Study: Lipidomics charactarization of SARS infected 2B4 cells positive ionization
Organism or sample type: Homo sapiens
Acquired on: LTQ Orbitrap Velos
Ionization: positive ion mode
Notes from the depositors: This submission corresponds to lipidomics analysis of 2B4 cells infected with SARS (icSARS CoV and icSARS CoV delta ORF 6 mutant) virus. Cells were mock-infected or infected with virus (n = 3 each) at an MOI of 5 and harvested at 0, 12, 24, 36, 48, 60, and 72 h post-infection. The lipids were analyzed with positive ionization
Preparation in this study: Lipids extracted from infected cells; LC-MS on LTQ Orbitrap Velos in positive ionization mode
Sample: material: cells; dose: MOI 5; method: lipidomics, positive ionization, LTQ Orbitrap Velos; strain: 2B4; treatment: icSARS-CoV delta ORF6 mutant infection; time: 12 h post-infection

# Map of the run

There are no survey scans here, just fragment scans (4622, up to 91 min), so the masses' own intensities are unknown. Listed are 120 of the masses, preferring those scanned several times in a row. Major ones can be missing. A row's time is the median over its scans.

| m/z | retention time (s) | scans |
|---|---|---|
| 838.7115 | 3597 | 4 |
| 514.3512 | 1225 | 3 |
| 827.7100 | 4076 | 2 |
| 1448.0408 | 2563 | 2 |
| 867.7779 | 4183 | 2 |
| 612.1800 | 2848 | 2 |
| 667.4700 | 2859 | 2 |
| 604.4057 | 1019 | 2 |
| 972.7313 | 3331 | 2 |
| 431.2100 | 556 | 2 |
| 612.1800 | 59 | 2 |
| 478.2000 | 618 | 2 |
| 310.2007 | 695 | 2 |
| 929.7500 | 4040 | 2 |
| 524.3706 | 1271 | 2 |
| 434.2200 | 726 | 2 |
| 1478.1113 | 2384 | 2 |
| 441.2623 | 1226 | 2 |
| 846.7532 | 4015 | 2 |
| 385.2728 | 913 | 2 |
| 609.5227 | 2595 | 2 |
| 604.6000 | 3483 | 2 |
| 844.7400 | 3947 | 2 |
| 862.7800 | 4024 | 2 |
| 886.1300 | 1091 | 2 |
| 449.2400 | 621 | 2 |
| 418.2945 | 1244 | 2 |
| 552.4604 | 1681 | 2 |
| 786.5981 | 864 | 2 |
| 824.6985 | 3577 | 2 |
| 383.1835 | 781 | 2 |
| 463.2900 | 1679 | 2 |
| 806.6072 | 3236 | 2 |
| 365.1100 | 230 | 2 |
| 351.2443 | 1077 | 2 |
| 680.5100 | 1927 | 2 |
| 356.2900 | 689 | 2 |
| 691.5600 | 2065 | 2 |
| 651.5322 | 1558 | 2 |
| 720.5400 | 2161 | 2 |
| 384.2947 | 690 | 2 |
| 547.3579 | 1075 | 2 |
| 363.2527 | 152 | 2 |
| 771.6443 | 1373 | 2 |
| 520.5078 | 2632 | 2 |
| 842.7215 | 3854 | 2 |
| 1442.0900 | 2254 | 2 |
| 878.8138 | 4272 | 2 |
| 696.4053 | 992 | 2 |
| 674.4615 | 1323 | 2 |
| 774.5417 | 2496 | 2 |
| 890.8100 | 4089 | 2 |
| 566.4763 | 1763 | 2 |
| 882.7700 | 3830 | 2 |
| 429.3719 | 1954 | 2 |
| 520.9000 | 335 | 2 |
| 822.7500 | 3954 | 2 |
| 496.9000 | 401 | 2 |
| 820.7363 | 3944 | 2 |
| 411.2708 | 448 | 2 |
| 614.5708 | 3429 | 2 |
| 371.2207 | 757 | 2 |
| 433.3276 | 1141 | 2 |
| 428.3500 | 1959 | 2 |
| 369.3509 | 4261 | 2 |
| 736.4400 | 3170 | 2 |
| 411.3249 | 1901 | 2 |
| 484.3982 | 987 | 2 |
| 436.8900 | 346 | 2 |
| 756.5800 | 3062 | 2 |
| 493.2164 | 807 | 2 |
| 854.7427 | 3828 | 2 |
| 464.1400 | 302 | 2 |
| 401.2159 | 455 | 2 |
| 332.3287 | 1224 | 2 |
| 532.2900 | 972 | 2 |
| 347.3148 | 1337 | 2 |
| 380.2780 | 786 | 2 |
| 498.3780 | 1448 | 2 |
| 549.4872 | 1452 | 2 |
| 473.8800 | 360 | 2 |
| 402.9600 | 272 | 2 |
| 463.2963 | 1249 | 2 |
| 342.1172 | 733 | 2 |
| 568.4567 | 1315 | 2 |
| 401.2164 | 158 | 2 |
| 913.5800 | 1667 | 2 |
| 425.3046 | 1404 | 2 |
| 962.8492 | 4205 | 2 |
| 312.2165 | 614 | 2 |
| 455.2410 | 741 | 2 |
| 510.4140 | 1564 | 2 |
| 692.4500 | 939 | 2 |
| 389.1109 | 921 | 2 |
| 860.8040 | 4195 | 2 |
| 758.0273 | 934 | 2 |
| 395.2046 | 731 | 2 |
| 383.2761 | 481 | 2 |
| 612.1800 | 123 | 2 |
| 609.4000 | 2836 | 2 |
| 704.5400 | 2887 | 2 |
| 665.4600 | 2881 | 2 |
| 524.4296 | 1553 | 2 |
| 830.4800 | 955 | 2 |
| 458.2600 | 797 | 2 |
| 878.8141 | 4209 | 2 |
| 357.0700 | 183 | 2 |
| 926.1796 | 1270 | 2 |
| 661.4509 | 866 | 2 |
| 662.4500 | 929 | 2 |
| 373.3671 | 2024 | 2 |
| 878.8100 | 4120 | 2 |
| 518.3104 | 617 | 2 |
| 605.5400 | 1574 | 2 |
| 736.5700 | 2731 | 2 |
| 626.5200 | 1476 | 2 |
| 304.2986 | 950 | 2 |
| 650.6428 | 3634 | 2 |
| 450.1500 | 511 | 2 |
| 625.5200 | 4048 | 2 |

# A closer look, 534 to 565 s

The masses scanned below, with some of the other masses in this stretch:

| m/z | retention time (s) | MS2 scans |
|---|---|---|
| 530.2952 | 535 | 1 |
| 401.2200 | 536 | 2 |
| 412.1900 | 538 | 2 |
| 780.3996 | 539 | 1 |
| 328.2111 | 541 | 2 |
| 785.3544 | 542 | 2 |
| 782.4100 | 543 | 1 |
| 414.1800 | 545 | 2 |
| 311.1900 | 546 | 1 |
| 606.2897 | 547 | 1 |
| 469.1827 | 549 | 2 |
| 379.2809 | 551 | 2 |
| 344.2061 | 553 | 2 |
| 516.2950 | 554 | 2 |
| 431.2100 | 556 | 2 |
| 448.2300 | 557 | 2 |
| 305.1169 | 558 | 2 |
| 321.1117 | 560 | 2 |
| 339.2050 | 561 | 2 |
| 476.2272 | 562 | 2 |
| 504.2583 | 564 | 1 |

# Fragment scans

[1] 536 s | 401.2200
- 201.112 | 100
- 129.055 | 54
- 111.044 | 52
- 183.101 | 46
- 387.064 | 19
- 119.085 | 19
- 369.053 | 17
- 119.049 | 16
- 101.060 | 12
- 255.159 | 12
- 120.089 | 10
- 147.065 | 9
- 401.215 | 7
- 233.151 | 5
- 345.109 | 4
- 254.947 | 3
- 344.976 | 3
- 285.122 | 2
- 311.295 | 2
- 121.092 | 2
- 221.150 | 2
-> Possibly a dimer of the ion at 201.112. Low-mass fragments fit 129.055 C6H9O3+, 119.085 C9H11+, 111.044 C6H7O2+, 101.060 C5H9O2+. No formula scored well. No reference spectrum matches.

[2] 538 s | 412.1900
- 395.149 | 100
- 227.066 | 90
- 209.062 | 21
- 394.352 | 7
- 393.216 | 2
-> Ion formula probably C21H31ClNO5+. A better scan would help confirm this.

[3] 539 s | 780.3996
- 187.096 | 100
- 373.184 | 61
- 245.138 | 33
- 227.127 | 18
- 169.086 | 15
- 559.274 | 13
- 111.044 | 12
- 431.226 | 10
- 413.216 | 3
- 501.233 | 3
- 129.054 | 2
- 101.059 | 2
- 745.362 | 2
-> Ion C36H62NO17+, likely [M+NH4]+ of C36H58O17; structure open. Confidence 0.75.
Peak assignments:
111.044: C6H7O2+
169.086: C9H13O3+
187.096: C9H15O4+
227.127: C12H19O4+
245.138: C12H21O5+
373.184: C18H29O8+
431.226: C21H35O9+
559.274: C27H43O12+

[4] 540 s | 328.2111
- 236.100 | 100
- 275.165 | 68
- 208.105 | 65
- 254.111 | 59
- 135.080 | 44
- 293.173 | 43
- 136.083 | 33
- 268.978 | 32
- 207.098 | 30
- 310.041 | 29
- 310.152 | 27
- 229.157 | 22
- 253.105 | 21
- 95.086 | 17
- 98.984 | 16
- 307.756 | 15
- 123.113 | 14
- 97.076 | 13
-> Ion C17H30NO5+, likely [M+NH4]+ of C17H26O5; structure open.

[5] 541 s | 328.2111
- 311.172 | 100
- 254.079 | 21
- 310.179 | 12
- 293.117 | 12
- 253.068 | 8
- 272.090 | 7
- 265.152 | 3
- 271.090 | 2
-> Ion formula probably C17H30NO5+. A better scan would help confirm this.

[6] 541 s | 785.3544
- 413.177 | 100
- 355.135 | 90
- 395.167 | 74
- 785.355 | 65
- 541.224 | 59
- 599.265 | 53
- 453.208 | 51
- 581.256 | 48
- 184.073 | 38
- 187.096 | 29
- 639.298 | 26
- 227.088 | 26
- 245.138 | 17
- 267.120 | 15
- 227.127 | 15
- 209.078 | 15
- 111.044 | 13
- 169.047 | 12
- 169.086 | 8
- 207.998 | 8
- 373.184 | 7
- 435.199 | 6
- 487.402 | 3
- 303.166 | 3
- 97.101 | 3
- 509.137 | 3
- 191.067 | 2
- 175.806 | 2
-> Elutes with scan 3, and together they fit one molecule, C36H58O17, as [M+NH4]+ there and [M+Na]+ here. From this scan alone: Losses from the precursor: C6H10O4 to 639.298. Low-mass fragments fit 111.044 C6H7O2+. No formula scored well. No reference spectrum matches.

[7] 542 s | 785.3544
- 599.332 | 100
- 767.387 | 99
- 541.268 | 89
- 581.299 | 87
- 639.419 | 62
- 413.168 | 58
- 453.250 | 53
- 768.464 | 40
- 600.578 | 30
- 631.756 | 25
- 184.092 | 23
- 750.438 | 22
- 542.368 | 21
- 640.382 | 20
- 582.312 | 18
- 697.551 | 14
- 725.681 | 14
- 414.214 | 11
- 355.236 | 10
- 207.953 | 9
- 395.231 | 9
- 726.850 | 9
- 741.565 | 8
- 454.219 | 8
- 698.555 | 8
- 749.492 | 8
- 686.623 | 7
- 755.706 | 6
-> Comes out with scan 3, and the two masses fit one molecule, C36H58O17, as [M+NH4]+ there and [M+Na]+ here. So this ion is probably C36H58NaO17+.

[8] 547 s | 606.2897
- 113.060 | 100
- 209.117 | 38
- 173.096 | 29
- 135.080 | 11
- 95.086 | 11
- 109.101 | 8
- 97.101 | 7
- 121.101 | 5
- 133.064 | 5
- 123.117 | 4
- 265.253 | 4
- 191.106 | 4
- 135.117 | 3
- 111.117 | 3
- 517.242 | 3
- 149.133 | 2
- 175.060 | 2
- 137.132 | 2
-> Ion C31H44NO11+, likely [M+NH4]+ of C31H40O11; structure open. Confidence 0.80. Likely class: Benzene and substituted derivatives.
Peak assignments:
95.086: C7H11+
97.101: C7H13+
109.101: C8H13+
113.060: C6H9O2+
121.101: C9H13+
123.117: C9H15+
133.064: C9H9O+
135.080: C9H11O+
173.096: C12H13O+
209.117: C12H17O3+

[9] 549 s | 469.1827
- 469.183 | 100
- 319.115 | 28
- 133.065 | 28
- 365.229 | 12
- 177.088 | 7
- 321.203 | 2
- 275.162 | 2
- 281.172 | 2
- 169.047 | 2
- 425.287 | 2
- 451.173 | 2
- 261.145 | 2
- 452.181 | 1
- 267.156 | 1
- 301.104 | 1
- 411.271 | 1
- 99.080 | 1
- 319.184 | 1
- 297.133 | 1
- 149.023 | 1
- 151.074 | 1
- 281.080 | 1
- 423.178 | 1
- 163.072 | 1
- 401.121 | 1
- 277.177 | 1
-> Ion formula probably C24H30NaO8+. A better scan would help confirm this. Confidence 0.79.
Peak assignments:
99.080: C6H11O+
133.065: C9H9O+
169.047: C6H10NaO4+
177.088: C9H14NaO2+
261.145: C14H22NaO3+
267.156: C13H24NaO4+
275.162: C15H24NaO3+
301.104: C15H18NaO5+
319.115: C15H20NaO6+
451.173: C24H28NaO7+ loss of H2O
469.183: C24H30NaO8+ precursor

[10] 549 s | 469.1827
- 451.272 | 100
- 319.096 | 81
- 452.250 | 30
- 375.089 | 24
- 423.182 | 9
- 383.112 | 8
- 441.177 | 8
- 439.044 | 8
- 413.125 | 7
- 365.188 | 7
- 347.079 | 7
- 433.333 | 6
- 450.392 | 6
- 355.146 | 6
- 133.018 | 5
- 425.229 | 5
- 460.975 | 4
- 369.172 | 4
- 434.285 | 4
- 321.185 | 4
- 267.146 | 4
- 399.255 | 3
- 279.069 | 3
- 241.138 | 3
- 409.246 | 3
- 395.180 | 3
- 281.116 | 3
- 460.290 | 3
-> Ion formula probably C24H30NaO8+. A better scan would help confirm this.

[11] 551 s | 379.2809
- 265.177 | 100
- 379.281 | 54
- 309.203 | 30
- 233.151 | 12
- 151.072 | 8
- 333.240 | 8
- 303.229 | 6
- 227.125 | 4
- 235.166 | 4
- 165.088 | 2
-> Tentative formulas, best first: C21H40NaO4+, score 0.22. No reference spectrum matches.

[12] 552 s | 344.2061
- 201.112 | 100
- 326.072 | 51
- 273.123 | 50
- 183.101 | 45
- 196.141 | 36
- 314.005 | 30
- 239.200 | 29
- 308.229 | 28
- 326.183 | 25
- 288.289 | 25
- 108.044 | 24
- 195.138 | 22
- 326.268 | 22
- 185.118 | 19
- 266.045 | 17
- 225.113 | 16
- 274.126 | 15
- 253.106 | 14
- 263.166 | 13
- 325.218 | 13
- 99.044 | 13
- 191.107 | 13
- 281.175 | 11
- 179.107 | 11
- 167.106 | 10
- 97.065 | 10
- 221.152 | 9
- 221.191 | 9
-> Ion formula probably C17H30NO6+.

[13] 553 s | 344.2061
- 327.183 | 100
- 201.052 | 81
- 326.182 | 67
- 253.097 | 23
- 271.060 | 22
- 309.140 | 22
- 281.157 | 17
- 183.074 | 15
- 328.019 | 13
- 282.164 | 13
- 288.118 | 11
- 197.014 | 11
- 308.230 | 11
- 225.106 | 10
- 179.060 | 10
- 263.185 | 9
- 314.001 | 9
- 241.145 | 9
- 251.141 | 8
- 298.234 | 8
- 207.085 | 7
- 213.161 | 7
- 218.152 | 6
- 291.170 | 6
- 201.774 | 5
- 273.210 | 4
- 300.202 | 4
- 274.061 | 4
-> Ion formula probably C17H30NO6+. A better scan would help confirm this. Some main peaks are unassigned, so the spectrum may be mixed.

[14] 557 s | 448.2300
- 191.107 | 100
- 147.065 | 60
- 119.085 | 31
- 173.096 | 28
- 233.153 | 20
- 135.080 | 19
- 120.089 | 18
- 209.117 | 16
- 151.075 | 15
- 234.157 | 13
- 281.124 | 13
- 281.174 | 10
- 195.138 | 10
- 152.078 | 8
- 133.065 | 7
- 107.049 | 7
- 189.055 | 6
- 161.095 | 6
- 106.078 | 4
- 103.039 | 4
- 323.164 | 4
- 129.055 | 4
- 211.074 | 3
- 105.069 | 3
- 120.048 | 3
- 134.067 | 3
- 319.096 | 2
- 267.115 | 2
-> Ion C24H34NO7+, likely [M+NH4]+ of C24H30O7; structure open. Confidence 0.97. Likely class: Benzene and substituted derivatives.
Peak assignments:
107.049: C7H7O+
119.085: C9H11+
133.065: C9H9O+
135.080: C9H11O+
147.065: C6H11O4+
151.075: C9H11O2+
161.095: C11H13O+
173.096: C12H13O+
189.055: C11H9O3+
191.107: C12H15O2+
195.138: C12H19O2+
209.117: C12H17O3+
233.153: C15H21O2+
281.174: C16H25O4+

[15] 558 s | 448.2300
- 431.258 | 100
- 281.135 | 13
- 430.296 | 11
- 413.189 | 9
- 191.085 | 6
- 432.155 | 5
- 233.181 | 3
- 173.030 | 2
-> Composition C24H34NO7+; not identified further. A better scan would help confirm this. Some main peaks are unassigned, so the spectrum may be mixed.

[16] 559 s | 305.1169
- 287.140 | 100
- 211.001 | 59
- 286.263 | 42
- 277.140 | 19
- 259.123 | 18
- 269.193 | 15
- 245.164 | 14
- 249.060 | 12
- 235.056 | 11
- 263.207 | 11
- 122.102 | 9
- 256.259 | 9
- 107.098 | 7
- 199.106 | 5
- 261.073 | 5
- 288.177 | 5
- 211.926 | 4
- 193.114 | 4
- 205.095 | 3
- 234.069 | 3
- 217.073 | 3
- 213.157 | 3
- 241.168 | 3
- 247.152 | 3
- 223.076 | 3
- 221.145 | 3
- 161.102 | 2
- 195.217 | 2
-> Composition C20H17O3+; not identified further. A better scan would help confirm this. Some main peaks are unassigned, so the spectrum may be mixed.

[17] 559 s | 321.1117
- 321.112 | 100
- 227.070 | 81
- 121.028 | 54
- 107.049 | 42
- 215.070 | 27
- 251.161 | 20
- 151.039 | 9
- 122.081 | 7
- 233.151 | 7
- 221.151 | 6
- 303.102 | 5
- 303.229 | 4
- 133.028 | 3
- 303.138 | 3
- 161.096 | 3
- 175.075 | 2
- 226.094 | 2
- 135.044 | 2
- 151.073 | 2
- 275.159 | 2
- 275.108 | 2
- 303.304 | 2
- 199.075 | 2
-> Composition C20H17O4+; not identified further. Confidence 0.95.
Peak assignments:
107.049: C7H7O+
121.028: C7H5O2+
133.028: C8H5O2+
151.039: C8H7O3+
215.070: C13H11O3+
227.070: C14H11O3+ loss of C6H6O
303.102: C20H15O3+ loss of H2O
321.112: C20H17O4+ precursor

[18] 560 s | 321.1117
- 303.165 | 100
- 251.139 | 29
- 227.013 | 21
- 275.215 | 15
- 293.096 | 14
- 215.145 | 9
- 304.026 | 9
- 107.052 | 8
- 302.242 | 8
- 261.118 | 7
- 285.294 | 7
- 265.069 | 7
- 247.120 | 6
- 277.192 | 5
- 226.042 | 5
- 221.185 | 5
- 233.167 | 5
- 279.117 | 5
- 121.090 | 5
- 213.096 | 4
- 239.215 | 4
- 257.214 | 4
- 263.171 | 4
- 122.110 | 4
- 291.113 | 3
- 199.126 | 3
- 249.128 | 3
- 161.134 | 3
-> Composition C20H17O4+; not identified further. A better scan would help confirm this. Some main peaks are unassigned, so the spectrum may be mixed.

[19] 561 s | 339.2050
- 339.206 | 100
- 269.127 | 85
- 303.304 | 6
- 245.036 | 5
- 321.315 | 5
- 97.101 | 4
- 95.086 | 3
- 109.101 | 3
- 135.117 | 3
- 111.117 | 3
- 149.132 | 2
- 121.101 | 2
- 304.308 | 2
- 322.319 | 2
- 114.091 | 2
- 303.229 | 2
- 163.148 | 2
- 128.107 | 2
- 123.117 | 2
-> Ion formula probably C21H27N2O2+. Confidence 0.69.
Peak assignments:
95.086: C7H11+
97.101: C7H13+
269.127: C16H17N2O2+ loss of C5H10
339.206: C21H27N2O2+ precursor

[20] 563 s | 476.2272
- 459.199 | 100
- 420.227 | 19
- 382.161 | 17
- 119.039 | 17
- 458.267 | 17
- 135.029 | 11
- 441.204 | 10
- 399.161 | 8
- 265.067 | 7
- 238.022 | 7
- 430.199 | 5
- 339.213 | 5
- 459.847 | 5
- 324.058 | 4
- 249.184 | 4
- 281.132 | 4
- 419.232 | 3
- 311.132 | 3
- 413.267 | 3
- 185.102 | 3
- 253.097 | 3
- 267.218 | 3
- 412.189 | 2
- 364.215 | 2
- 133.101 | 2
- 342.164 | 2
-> Ion formula probably C25H34NO8+. Confidence 0.52.
Peak assignments:
135.029: C4H7O5+
382.161: C19H26O8+•
459.199: C25H31O8+ loss of NH3

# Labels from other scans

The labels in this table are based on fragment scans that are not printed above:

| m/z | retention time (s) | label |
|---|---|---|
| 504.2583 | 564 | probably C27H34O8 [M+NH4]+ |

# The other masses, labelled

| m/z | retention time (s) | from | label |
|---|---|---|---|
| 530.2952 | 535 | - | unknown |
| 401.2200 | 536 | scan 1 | unknown |
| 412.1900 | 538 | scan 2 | tentatively C21H31ClNO5+ |
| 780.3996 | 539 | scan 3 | probably C36H58O17 [M+NH4]+ |
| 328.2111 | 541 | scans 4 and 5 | probably C17H26O5 [M+NH4]+ |
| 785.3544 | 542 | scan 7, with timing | probably [M+Na]+ of the molecule that gives 780.3996 (C36H58O17) |
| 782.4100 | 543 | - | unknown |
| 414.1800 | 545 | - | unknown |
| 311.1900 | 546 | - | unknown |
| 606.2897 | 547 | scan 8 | probably C31H40O11 [M+NH4]+ |
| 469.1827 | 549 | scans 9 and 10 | tentatively C24H30NaO8+ |
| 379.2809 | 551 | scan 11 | unknown |
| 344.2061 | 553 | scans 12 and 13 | tentatively C17H30NO6+ |
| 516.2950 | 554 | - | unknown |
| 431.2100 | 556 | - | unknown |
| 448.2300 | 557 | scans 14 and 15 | probably C24H30O7 [M+NH4]+ |
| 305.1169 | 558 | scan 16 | probably C20H17O3+ (the spectrum may be mixed) |
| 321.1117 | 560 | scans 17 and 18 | C20H17O4+ |
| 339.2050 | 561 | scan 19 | tentatively C21H27N2O2+ |
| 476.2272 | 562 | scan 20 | tentatively C25H34NO8+ |

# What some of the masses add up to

- At 539 s, 2 masses probably come from one molecule, C36H58O17: 780.3996 [M+NH4]+ and 785.3544 [M+Na]+.